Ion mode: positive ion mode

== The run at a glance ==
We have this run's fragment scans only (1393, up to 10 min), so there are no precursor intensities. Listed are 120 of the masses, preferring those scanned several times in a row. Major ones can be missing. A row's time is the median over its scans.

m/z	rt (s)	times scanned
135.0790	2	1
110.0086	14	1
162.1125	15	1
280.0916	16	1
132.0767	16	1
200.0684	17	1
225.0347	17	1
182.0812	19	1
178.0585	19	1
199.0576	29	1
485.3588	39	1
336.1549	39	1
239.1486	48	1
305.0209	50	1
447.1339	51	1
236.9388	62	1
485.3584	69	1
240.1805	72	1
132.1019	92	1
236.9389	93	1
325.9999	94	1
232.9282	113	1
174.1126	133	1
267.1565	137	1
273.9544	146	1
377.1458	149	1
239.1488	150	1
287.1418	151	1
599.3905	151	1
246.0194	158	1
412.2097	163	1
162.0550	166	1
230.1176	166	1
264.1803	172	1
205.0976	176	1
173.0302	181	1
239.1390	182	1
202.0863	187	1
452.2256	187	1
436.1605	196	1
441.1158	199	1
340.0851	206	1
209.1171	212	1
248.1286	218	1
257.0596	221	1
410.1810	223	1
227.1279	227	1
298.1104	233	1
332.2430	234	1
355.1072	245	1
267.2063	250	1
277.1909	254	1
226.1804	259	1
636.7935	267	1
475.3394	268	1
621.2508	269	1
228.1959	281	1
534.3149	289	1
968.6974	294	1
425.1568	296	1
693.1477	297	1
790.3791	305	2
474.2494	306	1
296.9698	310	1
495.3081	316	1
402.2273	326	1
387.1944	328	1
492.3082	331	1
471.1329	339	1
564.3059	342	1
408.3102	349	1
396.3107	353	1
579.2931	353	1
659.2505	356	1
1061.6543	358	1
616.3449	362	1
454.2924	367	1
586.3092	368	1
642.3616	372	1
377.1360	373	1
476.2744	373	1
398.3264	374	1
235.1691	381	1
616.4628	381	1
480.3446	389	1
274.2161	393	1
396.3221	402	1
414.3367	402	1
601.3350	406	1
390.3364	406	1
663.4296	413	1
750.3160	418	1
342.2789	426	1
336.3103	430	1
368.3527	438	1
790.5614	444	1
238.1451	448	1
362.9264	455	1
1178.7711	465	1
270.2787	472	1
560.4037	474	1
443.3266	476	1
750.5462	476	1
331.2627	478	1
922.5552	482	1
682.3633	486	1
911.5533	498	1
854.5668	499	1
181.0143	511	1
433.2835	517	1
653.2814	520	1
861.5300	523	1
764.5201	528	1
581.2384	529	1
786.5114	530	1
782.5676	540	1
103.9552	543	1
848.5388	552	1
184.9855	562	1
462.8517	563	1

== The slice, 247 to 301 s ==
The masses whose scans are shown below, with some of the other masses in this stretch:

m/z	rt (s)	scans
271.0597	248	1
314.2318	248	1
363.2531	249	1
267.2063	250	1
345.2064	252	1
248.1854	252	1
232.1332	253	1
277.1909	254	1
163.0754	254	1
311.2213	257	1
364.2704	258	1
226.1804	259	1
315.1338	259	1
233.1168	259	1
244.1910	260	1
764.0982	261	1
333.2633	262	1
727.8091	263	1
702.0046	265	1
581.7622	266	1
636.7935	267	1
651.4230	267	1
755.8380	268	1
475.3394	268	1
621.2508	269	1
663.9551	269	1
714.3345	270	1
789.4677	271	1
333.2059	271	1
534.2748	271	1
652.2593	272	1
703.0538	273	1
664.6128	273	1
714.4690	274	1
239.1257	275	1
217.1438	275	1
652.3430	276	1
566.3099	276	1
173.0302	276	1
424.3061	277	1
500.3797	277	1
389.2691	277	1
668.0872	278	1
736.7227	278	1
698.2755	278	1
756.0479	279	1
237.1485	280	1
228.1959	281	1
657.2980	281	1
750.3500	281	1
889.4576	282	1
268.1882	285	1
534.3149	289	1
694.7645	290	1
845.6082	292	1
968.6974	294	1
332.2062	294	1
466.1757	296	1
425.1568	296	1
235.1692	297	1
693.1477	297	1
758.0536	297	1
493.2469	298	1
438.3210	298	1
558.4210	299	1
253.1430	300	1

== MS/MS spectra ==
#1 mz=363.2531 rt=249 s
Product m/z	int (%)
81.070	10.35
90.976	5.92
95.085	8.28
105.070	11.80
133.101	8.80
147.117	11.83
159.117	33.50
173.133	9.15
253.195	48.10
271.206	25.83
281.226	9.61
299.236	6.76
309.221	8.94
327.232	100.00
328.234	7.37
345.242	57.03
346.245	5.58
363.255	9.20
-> Ion formula C22H35O4+; adduct and structure open. Estimated probability 1.00.

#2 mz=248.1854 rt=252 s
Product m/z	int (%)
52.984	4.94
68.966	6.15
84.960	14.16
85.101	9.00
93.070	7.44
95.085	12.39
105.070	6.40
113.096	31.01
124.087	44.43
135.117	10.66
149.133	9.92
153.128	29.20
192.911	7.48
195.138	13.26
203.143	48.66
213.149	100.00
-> C12H26NO4+; most likely C12H22O4 as [M+NH4]+. No structure assigned. Estimated probability 0.98.

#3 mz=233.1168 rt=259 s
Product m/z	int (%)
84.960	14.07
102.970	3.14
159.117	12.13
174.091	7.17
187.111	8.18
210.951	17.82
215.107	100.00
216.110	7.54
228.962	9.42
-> C14H17O3+; most likely C14H16O3 as [M+H]+. No structure assigned. Estimated probability 0.93.

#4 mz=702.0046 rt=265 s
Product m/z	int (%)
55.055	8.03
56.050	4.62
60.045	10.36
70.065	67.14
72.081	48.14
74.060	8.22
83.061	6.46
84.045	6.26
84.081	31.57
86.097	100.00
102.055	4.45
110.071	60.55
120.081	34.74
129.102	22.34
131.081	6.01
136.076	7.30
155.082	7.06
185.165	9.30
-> By mass alone: 120.081 C8H10N+, 110.071 C5H8N3+, 86.097 C5H12N+, 72.081 C4H10N+, 70.065 C4H8N+.

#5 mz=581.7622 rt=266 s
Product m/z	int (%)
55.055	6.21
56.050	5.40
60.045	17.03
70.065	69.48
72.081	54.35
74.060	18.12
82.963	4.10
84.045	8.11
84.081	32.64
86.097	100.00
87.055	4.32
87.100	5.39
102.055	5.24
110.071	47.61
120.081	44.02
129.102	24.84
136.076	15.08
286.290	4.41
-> By mass alone: 120.081 C8H10N+, 110.071 C5H8N3+, 86.097 C5H12N+, 72.081 C4H10N+, 70.065 C4H8N+.

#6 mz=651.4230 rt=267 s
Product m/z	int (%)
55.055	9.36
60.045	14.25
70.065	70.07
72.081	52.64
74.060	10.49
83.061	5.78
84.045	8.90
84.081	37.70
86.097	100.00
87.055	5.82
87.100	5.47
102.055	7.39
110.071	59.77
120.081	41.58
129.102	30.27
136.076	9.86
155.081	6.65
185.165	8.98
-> By mass alone: 120.081 C8H10N+, 110.071 C5H8N3+, 86.097 C5H12N+, 72.081 C4H10N+, 70.065 C4H8N+.

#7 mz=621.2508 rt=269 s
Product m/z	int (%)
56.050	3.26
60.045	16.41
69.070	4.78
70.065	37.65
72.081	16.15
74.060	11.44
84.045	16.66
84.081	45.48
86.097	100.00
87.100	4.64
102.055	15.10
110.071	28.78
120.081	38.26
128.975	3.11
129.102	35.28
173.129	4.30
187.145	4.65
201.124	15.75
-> By mass alone: 129.102 C6H13N2O+, 120.081 C8H10N+, 86.097 C5H12N+, 84.081 C5H10N+, 70.065 C4H8N+.

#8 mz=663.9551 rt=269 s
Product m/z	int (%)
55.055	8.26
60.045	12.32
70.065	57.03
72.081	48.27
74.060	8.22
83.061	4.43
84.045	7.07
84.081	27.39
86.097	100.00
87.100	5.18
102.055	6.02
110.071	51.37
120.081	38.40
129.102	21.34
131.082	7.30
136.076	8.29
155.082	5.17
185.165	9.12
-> By mass alone: 120.081 C8H10N+, 110.071 C5H8N3+, 86.097 C5H12N+, 72.081 C4H10N+, 70.065 C4H8N+.

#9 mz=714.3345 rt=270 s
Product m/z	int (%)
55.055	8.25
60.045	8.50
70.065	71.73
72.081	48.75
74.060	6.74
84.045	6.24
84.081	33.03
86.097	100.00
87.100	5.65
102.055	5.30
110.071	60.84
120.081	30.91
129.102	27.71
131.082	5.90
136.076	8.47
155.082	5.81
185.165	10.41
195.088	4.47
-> By mass alone: 110.071 C5H8N3+, 86.097 C5H12N+, 84.081 C5H10N+, 72.081 C4H10N+, 70.065 C4H8N+.

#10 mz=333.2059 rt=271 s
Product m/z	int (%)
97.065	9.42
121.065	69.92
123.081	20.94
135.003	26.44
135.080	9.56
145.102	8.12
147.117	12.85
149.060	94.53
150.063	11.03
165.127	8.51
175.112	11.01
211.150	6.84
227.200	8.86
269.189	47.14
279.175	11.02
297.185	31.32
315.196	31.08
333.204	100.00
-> Ion formula C20H29O4+; adduct and structure open. Estimated probability 1.00.

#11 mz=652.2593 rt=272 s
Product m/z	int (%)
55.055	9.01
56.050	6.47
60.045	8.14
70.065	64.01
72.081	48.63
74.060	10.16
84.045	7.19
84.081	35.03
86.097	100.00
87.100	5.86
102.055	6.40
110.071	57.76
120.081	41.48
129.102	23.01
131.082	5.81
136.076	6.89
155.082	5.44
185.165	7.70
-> By mass alone: 120.081 C8H10N+, 110.071 C5H8N3+, 86.097 C5H12N+, 72.081 C4H10N+, 70.065 C4H8N+.

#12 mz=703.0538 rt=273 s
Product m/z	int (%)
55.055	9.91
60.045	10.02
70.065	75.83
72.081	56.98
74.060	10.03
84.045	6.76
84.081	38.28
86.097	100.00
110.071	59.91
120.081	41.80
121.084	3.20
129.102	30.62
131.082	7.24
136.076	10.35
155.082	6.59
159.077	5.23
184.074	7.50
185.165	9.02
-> By mass alone: 120.081 C8H10N+, 110.071 C5H8N3+, 86.097 C5H12N+, 72.081 C4H10N+, 70.065 C4H8N+.

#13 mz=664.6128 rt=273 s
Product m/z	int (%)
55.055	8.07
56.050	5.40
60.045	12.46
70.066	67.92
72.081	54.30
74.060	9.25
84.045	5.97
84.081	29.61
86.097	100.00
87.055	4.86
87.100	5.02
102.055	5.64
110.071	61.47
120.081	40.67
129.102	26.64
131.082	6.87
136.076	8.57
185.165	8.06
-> By mass alone: 120.081 C8H10N+, 110.071 C5H8N3+, 86.097 C5H12N+, 72.081 C4H10N+, 70.066 C4H8N+.

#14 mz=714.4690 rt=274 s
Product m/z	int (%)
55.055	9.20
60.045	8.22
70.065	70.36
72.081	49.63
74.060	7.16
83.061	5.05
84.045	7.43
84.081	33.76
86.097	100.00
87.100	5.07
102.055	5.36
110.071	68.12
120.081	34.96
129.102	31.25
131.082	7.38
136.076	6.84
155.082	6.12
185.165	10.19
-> By mass alone: 120.081 C8H10N+, 110.071 C5H8N3+, 86.097 C5H12N+, 72.081 C4H10N+, 70.065 C4H8N+. Tentative formulas, best first: C40H64N3O8+ 0.12.

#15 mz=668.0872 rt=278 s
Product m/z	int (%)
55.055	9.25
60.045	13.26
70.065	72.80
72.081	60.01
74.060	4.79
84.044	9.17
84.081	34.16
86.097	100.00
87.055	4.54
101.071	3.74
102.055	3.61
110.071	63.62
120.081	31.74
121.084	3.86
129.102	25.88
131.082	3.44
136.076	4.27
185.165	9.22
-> By mass alone: 110.071 C5H8N3+, 86.097 C5H12N+, 84.081 C5H10N+, 72.081 C4H10N+, 70.065 C4H8N+.

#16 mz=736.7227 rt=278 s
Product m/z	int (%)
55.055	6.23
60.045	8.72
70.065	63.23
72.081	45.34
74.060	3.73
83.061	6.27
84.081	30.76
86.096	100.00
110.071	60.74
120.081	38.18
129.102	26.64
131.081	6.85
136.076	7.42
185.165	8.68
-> By mass alone: 120.081 C8H10N+, 110.071 C5H8N3+, 86.096 C5H12N+, 72.081 C4H10N+, 70.065 C4H8N+.

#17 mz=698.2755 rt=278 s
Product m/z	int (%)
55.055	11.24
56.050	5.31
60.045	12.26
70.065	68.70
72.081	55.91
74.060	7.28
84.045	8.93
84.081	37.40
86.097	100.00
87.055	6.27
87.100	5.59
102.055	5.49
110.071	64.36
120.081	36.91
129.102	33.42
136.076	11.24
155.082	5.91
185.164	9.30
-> By mass alone: 110.071 C5H8N3+, 86.097 C5H12N+, 84.081 C5H10N+, 72.081 C4H10N+, 70.065 C4H8N+. Tentative formulas, best first: C44H36N5O4+ 0.08.

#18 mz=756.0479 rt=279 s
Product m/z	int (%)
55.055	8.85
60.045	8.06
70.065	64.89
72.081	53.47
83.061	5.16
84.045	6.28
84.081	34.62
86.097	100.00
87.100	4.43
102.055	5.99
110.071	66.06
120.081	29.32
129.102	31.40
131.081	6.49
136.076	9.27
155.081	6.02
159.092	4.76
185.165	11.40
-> By mass alone: 110.071 C5H8N3+, 86.097 C5H12N+, 84.081 C5H10N+, 72.081 C4H10N+, 70.065 C4H8N+.

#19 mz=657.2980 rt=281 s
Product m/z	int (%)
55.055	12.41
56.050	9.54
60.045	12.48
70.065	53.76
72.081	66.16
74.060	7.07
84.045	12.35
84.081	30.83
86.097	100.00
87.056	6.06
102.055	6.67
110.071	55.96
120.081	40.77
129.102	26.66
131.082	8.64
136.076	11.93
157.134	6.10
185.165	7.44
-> By mass alone: 120.081 C8H10N+, 110.071 C5H8N3+, 86.097 C5H12N+, 72.081 C4H10N+, 70.065 C4H8N+.

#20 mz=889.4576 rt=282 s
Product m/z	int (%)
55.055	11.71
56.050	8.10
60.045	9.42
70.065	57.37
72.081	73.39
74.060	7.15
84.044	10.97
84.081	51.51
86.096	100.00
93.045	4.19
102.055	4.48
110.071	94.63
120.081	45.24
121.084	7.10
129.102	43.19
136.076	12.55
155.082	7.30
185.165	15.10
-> By mass alone: 110.071 C5H8N3+, 86.096 C5H12N+, 84.081 C5H10N+, 72.081 C4H10N+, 70.065 C4H8N+.

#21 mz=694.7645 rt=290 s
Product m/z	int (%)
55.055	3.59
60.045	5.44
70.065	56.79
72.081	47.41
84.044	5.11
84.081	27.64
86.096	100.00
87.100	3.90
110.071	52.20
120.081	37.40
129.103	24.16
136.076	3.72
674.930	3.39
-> By mass alone: 120.081 C8H10N+, 110.071 C5H8N3+, 86.096 C5H12N+, 72.081 C4H10N+, 70.065 C4H8N+.

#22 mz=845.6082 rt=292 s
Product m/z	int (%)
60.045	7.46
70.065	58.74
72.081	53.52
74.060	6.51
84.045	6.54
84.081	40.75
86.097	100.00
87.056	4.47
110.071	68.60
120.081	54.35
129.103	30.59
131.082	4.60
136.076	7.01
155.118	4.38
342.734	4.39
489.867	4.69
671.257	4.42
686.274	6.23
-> By mass alone: 120.081 C8H10N+, 110.071 C5H8N3+, 86.097 C5H12N+, 72.081 C4H10N+, 70.065 C4H8N+.

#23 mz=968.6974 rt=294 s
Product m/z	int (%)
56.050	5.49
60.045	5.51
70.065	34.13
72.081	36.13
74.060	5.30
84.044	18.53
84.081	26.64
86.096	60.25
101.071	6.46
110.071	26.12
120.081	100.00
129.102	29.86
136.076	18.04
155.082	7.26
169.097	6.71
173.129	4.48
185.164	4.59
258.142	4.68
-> By mass alone: 129.102 C6H13N2O+, 120.081 C8H10N+, 86.096 C5H12N+, 72.081 C4H10N+, 70.065 C4H8N+.

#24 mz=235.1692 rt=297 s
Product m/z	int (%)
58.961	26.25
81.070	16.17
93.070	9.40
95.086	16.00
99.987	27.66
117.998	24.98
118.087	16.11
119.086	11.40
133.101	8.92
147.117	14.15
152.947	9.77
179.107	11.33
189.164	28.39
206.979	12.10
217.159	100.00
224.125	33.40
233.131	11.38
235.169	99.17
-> Ion formula C15H23O2+; adduct and structure open. Estimated probability 1.00.
Possible structures for C15H22O2 [M+H]+ (probability): Valerenic acid, CC(=CC1CCC(C)C2CCC(C)=C12)C(=O)O (14%) | Artemisinic acid, C=C(C(=O)O)C1CCC(C)C2CCC(C)=CC12 (7%) | none of these (79%)

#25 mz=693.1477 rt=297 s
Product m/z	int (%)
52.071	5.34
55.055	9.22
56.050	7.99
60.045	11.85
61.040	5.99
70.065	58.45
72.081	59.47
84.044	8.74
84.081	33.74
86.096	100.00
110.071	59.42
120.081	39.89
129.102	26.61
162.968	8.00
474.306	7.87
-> By mass alone: 120.081 C8H10N+, 110.071 C5H8N3+, 86.096 C5H12N+, 72.081 C4H10N+, 70.065 C4H8N+.

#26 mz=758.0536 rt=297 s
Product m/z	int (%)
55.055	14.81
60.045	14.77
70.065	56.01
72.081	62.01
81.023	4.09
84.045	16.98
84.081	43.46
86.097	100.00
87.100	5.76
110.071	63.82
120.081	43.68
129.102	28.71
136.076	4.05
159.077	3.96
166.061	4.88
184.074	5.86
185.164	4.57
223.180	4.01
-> By mass alone: 120.081 C8H10N+, 110.071 C5H8N3+, 86.097 C5H12N+, 72.081 C4H10N+, 70.065 C4H8N+.

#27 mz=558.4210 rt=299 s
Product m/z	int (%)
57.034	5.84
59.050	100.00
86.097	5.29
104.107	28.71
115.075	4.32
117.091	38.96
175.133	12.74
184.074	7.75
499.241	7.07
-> Ion formula C27H60NO10+; adduct and structure open. Estimated probability 0.96. Class: Organooxygen compounds.

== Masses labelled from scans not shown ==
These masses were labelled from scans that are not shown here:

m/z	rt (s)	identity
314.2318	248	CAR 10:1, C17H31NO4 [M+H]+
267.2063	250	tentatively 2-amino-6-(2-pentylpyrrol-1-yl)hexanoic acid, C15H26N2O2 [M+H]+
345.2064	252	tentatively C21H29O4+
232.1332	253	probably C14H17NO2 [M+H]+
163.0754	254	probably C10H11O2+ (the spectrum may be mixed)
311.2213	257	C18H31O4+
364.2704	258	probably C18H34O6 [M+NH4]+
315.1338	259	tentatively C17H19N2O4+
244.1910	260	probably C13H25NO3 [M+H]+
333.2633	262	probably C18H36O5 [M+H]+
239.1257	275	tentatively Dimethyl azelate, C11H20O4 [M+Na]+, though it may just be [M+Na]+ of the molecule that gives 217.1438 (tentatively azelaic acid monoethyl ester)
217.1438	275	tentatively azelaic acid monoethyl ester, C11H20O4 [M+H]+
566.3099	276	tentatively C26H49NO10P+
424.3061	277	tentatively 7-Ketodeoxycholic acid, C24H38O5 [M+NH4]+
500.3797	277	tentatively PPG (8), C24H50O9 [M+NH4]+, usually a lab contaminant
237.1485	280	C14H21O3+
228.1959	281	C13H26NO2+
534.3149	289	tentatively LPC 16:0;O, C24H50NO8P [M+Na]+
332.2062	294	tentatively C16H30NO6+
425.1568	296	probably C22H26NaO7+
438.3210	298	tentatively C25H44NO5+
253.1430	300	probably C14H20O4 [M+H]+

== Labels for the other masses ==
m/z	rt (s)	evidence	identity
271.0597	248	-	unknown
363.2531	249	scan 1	C22H35O4+
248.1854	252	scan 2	probably C12H22O4 [M+NH4]+
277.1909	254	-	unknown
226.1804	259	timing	probably [M+H-H2O]+ of the molecule that gives 244.1910 (C13H25NO3)
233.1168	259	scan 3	probably C14H16O3 [M+H]+
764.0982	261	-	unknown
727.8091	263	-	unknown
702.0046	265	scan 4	unknown
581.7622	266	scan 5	unknown
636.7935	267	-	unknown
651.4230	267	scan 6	unknown
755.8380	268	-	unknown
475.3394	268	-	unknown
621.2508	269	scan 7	unknown
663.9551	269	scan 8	unknown
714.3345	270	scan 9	unknown
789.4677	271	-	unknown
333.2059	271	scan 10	C20H29O4+
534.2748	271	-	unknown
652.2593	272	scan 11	unknown
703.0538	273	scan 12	unknown
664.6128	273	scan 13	unknown
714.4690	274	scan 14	unknown
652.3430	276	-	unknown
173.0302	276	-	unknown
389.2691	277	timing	probably [M+H-H2O]+ of the molecule that gives 424.3061 (tentatively 7-Ketodeoxycholic acid)
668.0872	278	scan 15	unknown
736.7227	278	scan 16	unknown
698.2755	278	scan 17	unknown
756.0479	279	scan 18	unknown
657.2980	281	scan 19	unknown
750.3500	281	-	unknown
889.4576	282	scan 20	unknown
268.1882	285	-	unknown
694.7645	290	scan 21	unknown
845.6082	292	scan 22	unknown
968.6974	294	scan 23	unknown
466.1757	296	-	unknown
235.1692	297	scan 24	C15H23O2+
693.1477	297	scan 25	unknown
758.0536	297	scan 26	unknown
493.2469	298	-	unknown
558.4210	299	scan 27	C27H60NO10+

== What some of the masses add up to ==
- At 260 s, 2 masses probably come from one molecule, C13H25NO3: 244.1910 [M+H]+ and 226.1804 [M+H-H2O]+.
- At 277 s, 2 masses probably come from one molecule, tentatively 7-Ketodeoxycholic acid (C24H38O5): 424.3061 [M+NH4]+ and 389.2691 [M+H-H2O]+.